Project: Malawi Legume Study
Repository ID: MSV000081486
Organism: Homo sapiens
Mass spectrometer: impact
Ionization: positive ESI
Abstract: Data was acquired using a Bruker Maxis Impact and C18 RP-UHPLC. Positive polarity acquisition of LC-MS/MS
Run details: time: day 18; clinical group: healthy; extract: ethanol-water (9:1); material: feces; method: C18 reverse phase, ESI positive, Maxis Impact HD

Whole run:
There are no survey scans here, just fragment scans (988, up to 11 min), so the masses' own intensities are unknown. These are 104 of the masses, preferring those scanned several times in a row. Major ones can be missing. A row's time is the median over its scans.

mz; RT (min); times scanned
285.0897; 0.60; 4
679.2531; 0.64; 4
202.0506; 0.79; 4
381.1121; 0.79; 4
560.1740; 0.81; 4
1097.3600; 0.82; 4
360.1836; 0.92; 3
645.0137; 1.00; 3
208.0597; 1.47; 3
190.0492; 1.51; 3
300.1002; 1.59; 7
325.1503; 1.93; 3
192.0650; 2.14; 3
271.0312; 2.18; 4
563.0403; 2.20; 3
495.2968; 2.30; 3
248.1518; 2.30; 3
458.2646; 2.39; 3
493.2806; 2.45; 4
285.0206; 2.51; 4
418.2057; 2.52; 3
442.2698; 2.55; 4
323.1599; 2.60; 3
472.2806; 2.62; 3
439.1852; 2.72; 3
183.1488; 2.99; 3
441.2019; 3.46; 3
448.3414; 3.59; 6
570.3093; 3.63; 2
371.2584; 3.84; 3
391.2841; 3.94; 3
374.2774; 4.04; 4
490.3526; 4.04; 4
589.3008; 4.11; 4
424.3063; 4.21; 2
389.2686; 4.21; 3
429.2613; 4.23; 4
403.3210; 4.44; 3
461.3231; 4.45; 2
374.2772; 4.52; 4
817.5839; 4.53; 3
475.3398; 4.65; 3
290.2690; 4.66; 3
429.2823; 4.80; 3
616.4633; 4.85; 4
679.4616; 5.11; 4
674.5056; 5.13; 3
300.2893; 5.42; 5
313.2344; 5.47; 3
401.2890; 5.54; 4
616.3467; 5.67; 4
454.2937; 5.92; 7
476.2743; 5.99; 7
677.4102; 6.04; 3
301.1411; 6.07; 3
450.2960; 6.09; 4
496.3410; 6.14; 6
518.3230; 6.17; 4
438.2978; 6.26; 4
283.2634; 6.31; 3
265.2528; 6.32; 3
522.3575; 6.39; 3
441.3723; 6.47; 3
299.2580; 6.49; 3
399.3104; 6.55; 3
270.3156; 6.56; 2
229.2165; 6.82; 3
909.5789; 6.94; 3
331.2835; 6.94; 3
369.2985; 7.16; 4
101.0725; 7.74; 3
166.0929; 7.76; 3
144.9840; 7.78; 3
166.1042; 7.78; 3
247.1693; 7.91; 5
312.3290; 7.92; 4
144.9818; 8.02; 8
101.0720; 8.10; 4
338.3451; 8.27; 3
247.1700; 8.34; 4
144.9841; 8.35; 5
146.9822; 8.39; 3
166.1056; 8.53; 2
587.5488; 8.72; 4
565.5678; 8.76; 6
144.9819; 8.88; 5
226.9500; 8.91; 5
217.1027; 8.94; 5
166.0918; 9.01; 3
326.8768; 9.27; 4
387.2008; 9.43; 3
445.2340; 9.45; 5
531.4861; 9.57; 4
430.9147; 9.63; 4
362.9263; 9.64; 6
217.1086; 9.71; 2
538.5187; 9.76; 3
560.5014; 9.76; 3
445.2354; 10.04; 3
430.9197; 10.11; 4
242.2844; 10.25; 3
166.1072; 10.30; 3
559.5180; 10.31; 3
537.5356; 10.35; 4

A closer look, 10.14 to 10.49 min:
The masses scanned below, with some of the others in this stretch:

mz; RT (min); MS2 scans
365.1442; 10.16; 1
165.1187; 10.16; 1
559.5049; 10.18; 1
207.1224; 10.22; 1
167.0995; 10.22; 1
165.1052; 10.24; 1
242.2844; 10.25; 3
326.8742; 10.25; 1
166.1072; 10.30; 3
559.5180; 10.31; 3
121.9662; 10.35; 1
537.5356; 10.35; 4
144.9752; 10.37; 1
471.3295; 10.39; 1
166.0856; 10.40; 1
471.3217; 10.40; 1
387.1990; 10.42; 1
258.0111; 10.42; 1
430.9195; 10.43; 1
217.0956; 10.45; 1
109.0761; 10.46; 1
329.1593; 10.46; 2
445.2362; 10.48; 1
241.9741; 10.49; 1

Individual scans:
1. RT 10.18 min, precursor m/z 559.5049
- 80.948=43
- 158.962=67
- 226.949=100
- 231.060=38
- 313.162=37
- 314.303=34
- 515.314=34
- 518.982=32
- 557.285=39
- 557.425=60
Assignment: Tentative composition C35H68NaO3+. Another ion of the same compound would help confirm this.

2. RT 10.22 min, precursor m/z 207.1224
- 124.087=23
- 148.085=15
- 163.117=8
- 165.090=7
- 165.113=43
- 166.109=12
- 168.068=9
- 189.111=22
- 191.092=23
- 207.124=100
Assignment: Tentative composition C10H15N4O+. Another ion of the same compound would help confirm this.
Fragment ions:
- 124.087 C6H10N3+ (loss of C4H5NO)
- 165.113 C8H13N4+ (loss of C2H2O)
- 191.092 C9H11N4O+ (loss of CH4)
- 207.124 C10H15N4O+ precursor

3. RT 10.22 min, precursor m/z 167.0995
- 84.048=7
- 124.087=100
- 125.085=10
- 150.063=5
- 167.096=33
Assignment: Likely formula C8H11N3O ([M+H]+, ion C8H12N3O+). What was isolated is the M+1 isotope of that ion.

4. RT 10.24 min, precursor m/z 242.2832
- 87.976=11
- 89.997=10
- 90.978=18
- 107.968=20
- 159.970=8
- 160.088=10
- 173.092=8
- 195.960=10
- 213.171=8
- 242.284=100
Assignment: Tentative composition C16H36N+. A better scan would help confirm this.

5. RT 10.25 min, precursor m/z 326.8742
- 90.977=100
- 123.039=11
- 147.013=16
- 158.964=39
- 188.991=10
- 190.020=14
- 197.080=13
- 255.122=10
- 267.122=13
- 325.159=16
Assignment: Likely salt cluster ion: C2H4O4Cl2F3Na3K+. A better scan would help confirm this.

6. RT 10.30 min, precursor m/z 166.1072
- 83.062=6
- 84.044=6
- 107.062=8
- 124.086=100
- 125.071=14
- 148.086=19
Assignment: By mass alone: 83.062 C4H7N2+.

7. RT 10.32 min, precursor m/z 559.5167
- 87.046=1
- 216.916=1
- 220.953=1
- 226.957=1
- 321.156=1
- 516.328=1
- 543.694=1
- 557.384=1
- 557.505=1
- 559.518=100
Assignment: Tentative composition C34H68N2NaO2+. Another ion of the same compound would help confirm this.

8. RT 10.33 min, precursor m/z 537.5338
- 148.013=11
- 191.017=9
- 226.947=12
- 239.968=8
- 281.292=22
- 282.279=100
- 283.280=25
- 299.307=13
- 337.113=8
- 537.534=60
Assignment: Tentative composition C34H69N2O2+. A better scan would help confirm this.
Ranked candidates for C34H68N2O2 [M+H]+:
- N-[2-(hexadecanoylamino)ethyl]hexadecanamide, CCCCCCCCCCCCCCCC(=O)NCCNC(=O)CCCCCCCCCCCCCCC, p=15%
- 2-hexyl-N-[2-(2-hexyldecanoylamino)ethyl]decanamide, CCCCCCCCC(CCCCCC)C(=O)NCCNC(=O)C(CCCCCC)CCCCCCCC, p=4%
- other, p=81%
Fragment ions:
- 282.279 C18H36NO+
- 299.307 C18H39N2O+
- 537.534 C34H69N2O2+ precursor

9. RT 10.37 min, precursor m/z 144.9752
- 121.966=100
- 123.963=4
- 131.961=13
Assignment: Likely inorganic or metal-containing ion.

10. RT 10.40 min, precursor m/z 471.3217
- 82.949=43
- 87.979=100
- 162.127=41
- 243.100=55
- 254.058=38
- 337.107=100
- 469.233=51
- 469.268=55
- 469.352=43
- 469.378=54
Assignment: By mass alone: 162.127 C11H16N+.

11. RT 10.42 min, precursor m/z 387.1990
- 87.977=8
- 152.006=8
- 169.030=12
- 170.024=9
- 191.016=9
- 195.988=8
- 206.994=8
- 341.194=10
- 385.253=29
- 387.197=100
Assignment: Losses from the precursor: CH2O2 to 341.194.

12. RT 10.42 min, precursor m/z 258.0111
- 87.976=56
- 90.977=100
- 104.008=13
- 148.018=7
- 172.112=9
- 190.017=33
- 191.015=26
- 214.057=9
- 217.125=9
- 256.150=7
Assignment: Likely inorganic or metal-containing ion.

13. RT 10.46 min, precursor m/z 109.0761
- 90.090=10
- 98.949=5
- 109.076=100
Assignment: Tentative composition C6H9N2+. A better scan would help confirm this.

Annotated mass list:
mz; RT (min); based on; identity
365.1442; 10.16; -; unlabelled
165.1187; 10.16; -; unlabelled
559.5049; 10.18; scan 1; tentatively C35H68NaO3+
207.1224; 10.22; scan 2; tentatively C10H15N4O+
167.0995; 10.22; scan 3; perhaps an isotope peak of C8H12N3O+
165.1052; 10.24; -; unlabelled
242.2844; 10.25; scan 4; tentatively C16H36N+
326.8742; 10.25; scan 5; probably a salt cluster ion
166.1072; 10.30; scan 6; unlabelled
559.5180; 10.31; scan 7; tentatively C34H68N2NaO2+
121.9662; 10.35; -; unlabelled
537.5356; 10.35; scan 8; tentatively C34H69N2O2+
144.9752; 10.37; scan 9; probably an inorganic or metal-containing ion
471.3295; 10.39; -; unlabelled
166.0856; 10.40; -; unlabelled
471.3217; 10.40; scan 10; unlabelled
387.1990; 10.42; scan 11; unlabelled
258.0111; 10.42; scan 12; probably an inorganic or metal-containing ion
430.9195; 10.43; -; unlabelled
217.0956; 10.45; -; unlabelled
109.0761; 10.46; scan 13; tentatively C6H9N2+
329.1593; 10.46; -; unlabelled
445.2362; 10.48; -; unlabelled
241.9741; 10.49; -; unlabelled